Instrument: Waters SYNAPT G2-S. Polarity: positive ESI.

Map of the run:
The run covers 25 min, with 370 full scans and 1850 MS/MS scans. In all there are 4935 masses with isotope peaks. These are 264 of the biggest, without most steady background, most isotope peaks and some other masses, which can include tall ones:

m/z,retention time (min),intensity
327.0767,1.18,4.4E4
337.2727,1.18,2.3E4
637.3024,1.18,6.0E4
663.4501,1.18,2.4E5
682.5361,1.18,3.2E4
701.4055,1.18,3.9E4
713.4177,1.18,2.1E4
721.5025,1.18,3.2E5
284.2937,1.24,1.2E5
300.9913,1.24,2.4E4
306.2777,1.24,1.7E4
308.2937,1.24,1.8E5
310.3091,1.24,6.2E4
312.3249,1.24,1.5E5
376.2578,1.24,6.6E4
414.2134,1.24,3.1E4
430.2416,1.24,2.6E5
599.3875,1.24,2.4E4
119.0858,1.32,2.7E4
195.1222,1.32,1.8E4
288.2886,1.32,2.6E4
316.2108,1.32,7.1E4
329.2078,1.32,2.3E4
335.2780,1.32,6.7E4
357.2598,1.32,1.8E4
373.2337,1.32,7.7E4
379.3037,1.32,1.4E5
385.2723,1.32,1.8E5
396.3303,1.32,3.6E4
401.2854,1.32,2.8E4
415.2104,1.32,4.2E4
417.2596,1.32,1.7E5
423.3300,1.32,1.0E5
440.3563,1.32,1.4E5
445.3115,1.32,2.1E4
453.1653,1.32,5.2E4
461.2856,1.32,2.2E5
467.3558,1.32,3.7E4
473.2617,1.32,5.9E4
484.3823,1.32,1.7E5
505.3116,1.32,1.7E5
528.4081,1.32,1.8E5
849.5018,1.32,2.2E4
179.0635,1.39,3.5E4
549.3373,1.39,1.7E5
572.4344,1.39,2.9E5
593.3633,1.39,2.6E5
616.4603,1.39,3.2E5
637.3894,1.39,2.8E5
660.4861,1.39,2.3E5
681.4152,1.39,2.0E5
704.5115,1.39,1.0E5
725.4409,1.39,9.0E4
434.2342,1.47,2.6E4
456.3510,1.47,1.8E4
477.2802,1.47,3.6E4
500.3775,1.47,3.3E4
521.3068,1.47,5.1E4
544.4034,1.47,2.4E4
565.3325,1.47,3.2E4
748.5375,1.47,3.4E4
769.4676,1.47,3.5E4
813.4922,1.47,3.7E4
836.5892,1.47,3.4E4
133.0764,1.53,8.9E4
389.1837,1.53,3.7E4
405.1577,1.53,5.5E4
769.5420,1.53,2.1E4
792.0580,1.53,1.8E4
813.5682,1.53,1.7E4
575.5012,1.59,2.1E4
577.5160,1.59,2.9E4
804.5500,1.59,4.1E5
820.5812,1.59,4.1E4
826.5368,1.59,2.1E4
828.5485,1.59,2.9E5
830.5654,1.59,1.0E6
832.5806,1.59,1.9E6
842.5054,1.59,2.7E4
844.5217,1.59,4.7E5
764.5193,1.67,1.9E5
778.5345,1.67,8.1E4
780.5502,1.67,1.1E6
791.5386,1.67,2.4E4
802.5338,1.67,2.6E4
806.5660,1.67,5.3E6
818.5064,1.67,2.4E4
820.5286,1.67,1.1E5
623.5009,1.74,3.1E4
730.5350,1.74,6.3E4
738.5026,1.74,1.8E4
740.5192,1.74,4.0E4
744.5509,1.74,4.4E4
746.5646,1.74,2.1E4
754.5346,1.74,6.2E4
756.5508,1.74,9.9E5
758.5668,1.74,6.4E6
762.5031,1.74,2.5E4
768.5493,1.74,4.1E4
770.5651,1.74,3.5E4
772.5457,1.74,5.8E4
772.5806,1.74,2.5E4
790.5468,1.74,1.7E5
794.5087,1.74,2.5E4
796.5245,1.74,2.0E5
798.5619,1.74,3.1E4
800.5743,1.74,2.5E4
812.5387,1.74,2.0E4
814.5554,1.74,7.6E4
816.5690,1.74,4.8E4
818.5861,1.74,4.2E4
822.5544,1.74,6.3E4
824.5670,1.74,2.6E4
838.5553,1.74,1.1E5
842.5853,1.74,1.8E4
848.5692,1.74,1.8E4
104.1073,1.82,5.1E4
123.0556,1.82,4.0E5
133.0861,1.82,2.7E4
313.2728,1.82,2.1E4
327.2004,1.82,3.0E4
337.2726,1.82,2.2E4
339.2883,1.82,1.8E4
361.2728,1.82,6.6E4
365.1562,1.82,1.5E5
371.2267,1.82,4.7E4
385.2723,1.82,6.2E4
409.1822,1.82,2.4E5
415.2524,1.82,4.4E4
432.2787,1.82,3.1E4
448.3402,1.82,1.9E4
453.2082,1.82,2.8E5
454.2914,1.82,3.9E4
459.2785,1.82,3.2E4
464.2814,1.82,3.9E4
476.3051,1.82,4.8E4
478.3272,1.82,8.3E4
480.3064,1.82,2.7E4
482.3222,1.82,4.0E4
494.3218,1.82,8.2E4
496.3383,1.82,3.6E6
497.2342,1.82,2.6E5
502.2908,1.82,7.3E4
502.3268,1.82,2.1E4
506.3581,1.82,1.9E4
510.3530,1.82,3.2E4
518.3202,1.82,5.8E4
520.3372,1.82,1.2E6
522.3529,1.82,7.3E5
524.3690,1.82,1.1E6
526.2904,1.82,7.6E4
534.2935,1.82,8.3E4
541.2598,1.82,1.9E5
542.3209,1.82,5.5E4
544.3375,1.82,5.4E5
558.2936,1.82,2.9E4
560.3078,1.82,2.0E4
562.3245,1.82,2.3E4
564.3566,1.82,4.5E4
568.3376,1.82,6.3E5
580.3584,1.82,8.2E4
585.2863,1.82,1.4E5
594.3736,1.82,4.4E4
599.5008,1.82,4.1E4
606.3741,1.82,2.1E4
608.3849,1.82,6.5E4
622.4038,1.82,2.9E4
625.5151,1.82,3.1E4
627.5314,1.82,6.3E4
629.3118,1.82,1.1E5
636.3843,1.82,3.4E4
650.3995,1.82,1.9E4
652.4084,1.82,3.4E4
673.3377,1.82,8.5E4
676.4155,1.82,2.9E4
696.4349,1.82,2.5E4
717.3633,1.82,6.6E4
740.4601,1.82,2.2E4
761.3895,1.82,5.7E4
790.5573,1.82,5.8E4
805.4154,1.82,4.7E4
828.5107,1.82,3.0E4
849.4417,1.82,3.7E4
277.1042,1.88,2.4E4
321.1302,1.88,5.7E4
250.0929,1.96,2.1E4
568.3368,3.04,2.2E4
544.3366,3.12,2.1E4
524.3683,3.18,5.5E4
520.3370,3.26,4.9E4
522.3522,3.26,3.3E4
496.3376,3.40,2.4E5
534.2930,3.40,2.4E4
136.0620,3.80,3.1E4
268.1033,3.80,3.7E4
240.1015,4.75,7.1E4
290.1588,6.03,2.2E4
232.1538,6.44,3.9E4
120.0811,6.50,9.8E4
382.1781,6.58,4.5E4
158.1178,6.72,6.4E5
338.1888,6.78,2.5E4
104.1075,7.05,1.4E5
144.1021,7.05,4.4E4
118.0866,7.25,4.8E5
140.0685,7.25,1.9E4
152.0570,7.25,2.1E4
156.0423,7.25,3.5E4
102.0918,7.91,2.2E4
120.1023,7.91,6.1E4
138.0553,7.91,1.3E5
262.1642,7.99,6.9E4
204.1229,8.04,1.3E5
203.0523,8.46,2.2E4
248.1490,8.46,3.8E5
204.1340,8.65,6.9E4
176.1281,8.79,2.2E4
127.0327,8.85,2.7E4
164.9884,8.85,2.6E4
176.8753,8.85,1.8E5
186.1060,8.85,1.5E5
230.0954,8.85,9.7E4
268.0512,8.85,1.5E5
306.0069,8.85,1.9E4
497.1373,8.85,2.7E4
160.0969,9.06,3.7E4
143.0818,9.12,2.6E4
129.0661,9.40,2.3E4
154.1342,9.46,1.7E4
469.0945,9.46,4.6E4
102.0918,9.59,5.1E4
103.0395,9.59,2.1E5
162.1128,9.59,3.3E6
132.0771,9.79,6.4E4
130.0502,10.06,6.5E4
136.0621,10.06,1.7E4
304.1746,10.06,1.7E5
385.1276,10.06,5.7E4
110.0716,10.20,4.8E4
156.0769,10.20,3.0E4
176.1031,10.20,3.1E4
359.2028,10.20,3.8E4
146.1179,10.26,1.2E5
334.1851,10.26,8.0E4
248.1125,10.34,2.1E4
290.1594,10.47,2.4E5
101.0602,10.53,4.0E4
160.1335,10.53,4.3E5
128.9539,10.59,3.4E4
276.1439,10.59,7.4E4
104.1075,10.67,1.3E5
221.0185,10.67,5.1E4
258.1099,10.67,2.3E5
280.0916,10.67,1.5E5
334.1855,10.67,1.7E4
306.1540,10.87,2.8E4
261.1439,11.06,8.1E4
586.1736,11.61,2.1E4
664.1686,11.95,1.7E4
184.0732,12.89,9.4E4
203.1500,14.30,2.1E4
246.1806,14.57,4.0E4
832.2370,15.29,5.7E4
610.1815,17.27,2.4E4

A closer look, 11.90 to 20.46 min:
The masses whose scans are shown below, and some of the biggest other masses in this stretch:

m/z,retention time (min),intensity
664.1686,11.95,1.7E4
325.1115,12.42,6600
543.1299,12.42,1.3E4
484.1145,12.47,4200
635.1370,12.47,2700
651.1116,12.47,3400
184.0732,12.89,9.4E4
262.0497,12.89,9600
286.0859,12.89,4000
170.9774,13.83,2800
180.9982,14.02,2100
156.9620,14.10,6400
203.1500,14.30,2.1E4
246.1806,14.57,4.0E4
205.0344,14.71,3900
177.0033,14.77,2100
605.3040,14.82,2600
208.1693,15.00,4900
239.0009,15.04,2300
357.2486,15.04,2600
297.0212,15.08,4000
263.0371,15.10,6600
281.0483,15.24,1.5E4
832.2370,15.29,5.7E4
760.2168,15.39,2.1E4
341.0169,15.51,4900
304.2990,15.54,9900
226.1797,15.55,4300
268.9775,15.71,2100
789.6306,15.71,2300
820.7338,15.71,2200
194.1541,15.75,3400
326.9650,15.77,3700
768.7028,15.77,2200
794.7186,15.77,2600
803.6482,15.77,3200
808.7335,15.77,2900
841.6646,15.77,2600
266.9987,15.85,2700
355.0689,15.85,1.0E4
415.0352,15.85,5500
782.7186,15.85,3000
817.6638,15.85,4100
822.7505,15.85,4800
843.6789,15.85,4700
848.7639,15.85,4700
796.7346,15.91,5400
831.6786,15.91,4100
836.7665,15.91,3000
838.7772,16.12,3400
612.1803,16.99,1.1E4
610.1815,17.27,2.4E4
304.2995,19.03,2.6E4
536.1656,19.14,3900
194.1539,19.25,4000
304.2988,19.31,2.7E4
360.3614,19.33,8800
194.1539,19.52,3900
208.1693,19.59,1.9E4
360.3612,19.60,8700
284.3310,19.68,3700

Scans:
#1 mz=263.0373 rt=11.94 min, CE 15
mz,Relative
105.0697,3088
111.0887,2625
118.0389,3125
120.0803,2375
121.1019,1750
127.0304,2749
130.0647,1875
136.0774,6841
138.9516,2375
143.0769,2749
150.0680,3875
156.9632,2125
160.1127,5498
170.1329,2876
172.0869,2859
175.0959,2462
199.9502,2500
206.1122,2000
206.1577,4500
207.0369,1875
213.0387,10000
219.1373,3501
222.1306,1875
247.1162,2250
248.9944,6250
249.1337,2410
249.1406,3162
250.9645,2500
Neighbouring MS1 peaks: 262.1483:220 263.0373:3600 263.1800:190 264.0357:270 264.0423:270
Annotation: Small ions: 105.0697 C8H9+. Formula: undetermined. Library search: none.

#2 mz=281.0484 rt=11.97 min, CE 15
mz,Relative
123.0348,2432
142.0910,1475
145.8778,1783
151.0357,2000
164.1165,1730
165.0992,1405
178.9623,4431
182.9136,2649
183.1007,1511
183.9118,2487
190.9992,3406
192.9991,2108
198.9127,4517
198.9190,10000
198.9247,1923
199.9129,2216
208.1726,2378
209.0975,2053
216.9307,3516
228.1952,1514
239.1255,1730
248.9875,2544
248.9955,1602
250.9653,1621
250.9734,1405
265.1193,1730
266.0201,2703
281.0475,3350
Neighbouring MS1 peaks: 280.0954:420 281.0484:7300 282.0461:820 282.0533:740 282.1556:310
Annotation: Formula: undetermined. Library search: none.

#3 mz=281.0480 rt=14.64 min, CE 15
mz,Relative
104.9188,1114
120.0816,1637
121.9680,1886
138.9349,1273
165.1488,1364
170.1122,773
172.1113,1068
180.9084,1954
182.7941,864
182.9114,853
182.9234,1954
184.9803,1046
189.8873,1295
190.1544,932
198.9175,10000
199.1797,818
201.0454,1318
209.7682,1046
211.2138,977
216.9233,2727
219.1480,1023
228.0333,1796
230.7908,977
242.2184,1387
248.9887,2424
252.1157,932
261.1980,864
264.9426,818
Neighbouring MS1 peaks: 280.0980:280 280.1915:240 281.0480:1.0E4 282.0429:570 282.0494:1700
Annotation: Formula: undetermined. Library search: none.

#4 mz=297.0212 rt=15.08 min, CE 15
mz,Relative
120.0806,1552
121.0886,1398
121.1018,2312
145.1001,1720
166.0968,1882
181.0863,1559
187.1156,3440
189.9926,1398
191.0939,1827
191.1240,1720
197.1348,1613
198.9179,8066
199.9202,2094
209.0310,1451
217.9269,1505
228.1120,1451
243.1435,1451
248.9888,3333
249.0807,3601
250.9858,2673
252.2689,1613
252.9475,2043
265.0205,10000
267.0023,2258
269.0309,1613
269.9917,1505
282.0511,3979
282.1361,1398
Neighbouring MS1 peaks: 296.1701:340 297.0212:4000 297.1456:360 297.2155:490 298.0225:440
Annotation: Formula: undetermined. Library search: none.

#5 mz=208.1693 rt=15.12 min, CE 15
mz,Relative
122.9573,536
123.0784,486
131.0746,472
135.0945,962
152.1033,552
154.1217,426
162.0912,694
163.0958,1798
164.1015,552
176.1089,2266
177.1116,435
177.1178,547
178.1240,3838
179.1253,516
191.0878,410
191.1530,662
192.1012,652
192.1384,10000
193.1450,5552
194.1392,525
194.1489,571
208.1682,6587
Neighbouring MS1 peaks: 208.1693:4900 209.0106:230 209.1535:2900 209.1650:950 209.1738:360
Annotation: C13H22NO+; most likely C13H21NO as [M+H]+. No structure assigned. A better scan would help confirm this.
Assigned peaks:
- 154.1217 = C9H16NO+ loss of C4H6
- 178.1240 = C11H16NO+ loss of C2H6
- 192.1384 = C12H18NO+ loss of CH4
- 208.1682 = precursor
Structure candidates for C13H21NO [M+H]+, most likely first:
- CC(C)(C)c1cccc(C(C)(C)CO)n1 (in silico): 4%
- 2,6-ditert-butyl-1H-pyridin-4-one, CC(C)(C)c1cc(=O)cc(C(C)(C)C)[nH]1: 3%
- 3,6-ditert-butyl-1H-pyridin-2-one, CC(C)(C)c1ccc(C(C)(C)C)c(=O)[nH]1: 3%
- something else: 90%

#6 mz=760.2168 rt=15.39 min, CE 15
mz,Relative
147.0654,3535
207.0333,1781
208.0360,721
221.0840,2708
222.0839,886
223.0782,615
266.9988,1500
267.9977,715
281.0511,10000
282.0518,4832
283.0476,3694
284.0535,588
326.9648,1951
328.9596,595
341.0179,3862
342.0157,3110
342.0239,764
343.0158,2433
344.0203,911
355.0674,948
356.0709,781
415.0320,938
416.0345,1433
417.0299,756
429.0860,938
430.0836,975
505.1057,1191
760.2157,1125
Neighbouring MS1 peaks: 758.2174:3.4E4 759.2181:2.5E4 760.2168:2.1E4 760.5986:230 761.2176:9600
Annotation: Reads as siloxane background ion.

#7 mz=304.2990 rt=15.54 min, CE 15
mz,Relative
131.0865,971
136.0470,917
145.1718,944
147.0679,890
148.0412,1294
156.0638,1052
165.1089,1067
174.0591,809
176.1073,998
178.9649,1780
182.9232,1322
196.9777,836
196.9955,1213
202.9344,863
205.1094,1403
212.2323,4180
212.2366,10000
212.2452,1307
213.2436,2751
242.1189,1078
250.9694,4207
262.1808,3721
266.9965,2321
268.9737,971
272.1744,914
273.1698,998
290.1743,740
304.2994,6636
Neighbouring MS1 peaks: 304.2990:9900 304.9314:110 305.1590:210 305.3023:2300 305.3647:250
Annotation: Tentatively Benzododecinium, CCCCCCCCCCCC[N+](C)(C)Cc1ccccc1 or a related isomer (C21H38N, [M]+). Much of the strong signal is not assigned to this ion.

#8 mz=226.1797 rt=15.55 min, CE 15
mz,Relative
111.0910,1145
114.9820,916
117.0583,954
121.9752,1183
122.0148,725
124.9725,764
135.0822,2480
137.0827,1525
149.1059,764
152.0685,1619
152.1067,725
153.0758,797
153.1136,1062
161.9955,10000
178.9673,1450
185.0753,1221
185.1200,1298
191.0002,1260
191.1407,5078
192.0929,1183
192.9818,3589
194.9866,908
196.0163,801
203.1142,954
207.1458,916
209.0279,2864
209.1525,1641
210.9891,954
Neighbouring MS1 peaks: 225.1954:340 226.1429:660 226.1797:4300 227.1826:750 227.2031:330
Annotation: Ion formula probably C13H24NO2+. Much of the strong signal is not assigned to this ion.

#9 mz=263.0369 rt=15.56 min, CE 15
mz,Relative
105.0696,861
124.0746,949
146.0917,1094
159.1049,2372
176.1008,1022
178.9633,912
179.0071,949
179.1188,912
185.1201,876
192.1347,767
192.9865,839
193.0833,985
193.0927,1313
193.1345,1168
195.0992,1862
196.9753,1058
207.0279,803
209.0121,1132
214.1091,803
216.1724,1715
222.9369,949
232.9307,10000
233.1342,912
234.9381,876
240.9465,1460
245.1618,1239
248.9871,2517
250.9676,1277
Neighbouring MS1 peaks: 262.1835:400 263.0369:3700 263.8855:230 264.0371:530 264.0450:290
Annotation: Small ions: 105.0696 C8H9+. Formula: undetermined. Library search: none.

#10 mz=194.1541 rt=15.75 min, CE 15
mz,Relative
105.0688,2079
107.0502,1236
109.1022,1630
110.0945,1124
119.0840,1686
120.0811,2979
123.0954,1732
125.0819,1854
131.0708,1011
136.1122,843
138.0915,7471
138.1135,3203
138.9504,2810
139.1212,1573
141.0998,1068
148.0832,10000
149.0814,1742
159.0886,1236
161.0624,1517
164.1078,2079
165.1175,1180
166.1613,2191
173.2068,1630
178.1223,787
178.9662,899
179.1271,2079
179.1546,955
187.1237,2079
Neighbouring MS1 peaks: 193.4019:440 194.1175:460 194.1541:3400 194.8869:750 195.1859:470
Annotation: Ion formula probably C12H20NO+. A better scan would help confirm this. Much of the strong signal is not assigned to this ion.

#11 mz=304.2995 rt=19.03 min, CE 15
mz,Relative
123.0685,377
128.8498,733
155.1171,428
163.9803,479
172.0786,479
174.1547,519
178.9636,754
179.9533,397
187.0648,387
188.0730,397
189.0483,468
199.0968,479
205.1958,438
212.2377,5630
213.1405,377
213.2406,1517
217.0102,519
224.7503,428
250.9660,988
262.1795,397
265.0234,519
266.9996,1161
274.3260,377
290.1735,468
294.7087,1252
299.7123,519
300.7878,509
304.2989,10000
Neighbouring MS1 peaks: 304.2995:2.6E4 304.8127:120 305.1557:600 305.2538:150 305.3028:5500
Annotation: Tentatively Benzododecinium, CCCCCCCCCCCC[N+](C)(C)Cc1ccccc1 or a related isomer (C21H38N, [M]+).

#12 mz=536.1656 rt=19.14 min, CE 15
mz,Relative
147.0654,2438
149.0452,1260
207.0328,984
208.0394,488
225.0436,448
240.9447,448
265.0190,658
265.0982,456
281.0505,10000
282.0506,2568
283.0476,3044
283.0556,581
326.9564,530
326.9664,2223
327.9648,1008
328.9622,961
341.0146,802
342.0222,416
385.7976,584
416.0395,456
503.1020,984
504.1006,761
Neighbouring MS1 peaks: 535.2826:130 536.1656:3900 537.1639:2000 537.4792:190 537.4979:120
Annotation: Reads as siloxane background ion.

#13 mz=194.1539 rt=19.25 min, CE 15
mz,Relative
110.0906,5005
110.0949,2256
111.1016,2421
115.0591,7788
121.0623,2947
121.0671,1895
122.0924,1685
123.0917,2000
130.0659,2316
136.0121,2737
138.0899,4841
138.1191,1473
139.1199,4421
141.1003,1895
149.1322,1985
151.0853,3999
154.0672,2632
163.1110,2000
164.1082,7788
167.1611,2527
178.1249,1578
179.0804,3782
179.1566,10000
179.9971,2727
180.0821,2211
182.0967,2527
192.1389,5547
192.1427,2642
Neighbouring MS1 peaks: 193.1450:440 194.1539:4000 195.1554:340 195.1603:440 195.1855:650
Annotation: Ion formula probably C12H20NO+. Much of the strong signal is not assigned to this ion.

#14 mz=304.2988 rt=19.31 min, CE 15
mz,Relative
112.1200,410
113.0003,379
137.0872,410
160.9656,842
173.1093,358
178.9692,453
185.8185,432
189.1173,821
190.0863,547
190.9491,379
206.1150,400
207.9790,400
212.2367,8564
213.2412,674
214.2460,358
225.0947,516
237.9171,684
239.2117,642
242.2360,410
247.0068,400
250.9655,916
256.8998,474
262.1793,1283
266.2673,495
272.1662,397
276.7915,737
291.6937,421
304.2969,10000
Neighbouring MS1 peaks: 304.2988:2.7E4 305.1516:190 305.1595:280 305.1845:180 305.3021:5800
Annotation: Tentatively Benzododecinium, CCCCCCCCCCCC[N+](C)(C)Cc1ccccc1 or a related isomer (C21H38N, [M]+). Class: Benzene and substituted derivatives.
Assigned peaks:
- 212.2367 = C14H30N+ loss of C7H8
- 304.2969 = precursor

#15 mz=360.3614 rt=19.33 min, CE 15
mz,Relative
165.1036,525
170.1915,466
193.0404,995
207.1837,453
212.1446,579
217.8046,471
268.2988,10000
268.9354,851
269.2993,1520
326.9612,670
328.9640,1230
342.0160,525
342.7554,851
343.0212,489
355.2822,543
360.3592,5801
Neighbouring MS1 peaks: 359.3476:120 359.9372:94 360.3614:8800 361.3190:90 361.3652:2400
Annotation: Formula candidates: C25H46N+ 0.11. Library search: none.

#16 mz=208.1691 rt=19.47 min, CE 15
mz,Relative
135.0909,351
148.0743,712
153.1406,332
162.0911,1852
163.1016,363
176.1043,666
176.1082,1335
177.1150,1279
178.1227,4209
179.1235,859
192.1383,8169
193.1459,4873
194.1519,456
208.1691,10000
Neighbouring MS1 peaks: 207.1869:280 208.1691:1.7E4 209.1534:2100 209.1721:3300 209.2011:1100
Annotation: Ion formula probably C13H22NO+.
Assigned peaks:
- 178.1227 = C11H16NO+ loss of C2H6
- 192.1383 = C12H18NO+ loss of CH4
- 193.1459 = C12H19NO+•
- 208.1691 = precursor
Structure candidates for C13H21NO [M+H]+, most likely first:
- CC(C)(C)c1ccc(O)c(C(C)(C)C)n1 (in silico): 13%
- something else: 87%

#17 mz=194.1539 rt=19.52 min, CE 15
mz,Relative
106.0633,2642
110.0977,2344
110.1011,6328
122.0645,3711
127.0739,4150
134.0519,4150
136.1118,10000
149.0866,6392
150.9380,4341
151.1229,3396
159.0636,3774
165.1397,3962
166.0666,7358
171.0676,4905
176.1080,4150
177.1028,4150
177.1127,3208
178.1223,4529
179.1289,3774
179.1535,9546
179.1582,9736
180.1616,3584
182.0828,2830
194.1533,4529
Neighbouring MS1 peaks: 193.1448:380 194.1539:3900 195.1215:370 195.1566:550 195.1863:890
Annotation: Ion formula probably C12H20NO+. A better scan would help confirm this. Much of the strong signal is not assigned to this ion.

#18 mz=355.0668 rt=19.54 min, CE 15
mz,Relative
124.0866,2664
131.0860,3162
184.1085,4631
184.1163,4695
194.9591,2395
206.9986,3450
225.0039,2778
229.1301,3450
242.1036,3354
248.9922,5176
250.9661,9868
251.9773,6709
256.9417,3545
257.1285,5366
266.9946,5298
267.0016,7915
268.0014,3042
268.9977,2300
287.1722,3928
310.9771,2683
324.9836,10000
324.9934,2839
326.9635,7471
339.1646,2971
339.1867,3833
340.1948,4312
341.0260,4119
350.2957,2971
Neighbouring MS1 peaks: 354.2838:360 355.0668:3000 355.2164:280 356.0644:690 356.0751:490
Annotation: Small ions: 131.0860 C10H11+, 124.0866 C6H10N3+. Formula: undetermined. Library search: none.

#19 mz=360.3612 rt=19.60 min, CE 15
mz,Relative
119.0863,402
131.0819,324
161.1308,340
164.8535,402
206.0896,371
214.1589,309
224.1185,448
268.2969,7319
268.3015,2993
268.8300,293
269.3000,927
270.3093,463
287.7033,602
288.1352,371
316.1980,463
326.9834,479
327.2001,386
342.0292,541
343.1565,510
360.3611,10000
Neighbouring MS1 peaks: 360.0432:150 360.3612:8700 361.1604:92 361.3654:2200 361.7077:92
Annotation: Composition C25H46N+; not identified further.

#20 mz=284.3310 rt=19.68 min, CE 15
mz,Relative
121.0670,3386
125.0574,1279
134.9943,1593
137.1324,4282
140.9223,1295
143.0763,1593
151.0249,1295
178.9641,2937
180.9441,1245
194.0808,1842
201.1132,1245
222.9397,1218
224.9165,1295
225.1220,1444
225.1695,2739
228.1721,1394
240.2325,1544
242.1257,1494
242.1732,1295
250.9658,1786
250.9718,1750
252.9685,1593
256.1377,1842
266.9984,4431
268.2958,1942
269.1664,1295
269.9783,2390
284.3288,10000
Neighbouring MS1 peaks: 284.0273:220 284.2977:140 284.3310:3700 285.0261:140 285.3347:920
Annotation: Ion formula probably C19H42N+. A better scan would help confirm this. Much of the strong signal is not assigned to this ion.

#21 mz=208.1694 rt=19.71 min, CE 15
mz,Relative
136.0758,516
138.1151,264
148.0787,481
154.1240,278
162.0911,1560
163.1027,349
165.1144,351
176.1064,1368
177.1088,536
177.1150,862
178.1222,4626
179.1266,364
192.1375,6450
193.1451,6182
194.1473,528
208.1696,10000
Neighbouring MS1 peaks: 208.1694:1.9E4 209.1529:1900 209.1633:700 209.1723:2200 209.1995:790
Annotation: Ion formula probably C13H22NO+.
Assigned peaks:
- 136.0758 = C8H10NO+ loss of C5H12
- 154.1240 = C9H16NO+ loss of C4H6
- 178.1222 = C11H16NO+ loss of C2H6
- 192.1375 = C12H18NO+ loss of CH4
- 193.1451 = C12H19NO+•
- 208.1696 = precursor
Structure candidates for C13H21NO [M+H]+, most likely first:
- CC(C)(C)c1ccc(O)c(C(C)(C)C)n1 (in silico): 13%
- something else: 87%

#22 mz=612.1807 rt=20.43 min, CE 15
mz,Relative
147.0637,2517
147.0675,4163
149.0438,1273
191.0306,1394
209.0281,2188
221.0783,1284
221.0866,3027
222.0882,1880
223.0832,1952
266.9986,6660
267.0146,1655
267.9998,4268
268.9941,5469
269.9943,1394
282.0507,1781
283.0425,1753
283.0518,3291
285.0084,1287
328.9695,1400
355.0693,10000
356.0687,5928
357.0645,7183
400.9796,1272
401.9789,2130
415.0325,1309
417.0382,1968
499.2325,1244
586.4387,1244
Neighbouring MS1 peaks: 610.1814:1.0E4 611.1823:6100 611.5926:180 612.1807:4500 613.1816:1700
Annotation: Reads as siloxane background ion. A better scan would help confirm this.

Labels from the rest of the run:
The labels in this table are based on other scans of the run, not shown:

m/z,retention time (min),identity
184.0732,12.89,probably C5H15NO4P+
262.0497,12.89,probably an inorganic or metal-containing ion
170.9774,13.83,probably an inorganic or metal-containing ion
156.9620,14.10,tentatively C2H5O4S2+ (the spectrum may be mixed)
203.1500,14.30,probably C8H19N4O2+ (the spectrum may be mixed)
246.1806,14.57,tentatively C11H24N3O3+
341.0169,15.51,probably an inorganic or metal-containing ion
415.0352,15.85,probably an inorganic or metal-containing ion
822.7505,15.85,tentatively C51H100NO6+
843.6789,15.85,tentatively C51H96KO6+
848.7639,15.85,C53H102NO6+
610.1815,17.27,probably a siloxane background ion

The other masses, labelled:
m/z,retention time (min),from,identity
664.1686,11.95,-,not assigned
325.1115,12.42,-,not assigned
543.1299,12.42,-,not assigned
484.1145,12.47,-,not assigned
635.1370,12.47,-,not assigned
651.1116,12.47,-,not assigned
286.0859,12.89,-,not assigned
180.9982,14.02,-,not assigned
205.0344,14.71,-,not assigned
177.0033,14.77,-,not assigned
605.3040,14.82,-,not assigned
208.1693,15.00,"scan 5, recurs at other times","probably C13H21NO [M+H]+ (perhaps background, or a peak's tail)"
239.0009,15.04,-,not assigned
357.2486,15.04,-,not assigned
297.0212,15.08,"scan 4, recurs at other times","not assigned (perhaps background, or a peak's tail)"
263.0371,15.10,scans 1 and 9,not assigned
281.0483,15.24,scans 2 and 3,not assigned
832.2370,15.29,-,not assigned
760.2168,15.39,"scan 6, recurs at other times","probably a siloxane background ion (perhaps background, or a peak's tail)"
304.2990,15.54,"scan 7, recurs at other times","tentatively Benzododecinium or an isomer, C21H38N [M]+ (the spectrum may be mixed), usually a lab contaminant (perhaps background, or a peak's tail)"
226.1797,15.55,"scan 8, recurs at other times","tentatively C13H24NO2+ (the spectrum may be mixed) (perhaps background, or a peak's tail)"
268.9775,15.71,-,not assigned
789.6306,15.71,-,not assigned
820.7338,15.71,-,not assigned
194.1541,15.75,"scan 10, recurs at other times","tentatively C12H20NO+ (the spectrum may be mixed) (perhaps background, or a peak's tail)"
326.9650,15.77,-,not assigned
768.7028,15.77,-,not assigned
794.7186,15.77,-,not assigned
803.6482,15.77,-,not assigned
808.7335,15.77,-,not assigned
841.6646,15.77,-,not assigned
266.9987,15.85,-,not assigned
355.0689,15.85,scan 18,not assigned
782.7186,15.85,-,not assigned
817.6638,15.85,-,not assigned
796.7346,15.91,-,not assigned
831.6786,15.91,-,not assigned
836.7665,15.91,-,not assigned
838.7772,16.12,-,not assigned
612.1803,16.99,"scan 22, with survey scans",probably an isotope peak of 610.1815
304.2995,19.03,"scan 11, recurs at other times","tentatively Benzododecinium or an isomer, C21H38N [M]+, usually a lab contaminant (perhaps background, or a peak's tail)"
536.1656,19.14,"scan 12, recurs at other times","probably a siloxane background ion (perhaps background, or a peak's tail)"
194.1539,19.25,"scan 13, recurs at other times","tentatively C12H20NO+ (the spectrum may be mixed) (perhaps background, or a peak's tail)"
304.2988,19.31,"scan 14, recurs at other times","tentatively Benzododecinium or an isomer, C21H38N [M]+, usually a lab contaminant (perhaps background, or a peak's tail)"
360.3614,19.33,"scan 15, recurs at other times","not assigned (perhaps background, or a peak's tail)"
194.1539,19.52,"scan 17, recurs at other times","tentatively C12H20NO+ (the spectrum may be mixed) (perhaps background, or a peak's tail)"
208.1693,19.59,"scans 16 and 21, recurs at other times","tentatively C13H22NO+ (perhaps background, or a peak's tail)"
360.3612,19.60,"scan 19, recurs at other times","probably C25H46N+ (perhaps background, or a peak's tail)"
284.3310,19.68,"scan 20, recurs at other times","tentatively C19H42N+ (the spectrum may be mixed) (perhaps background, or a peak's tail)"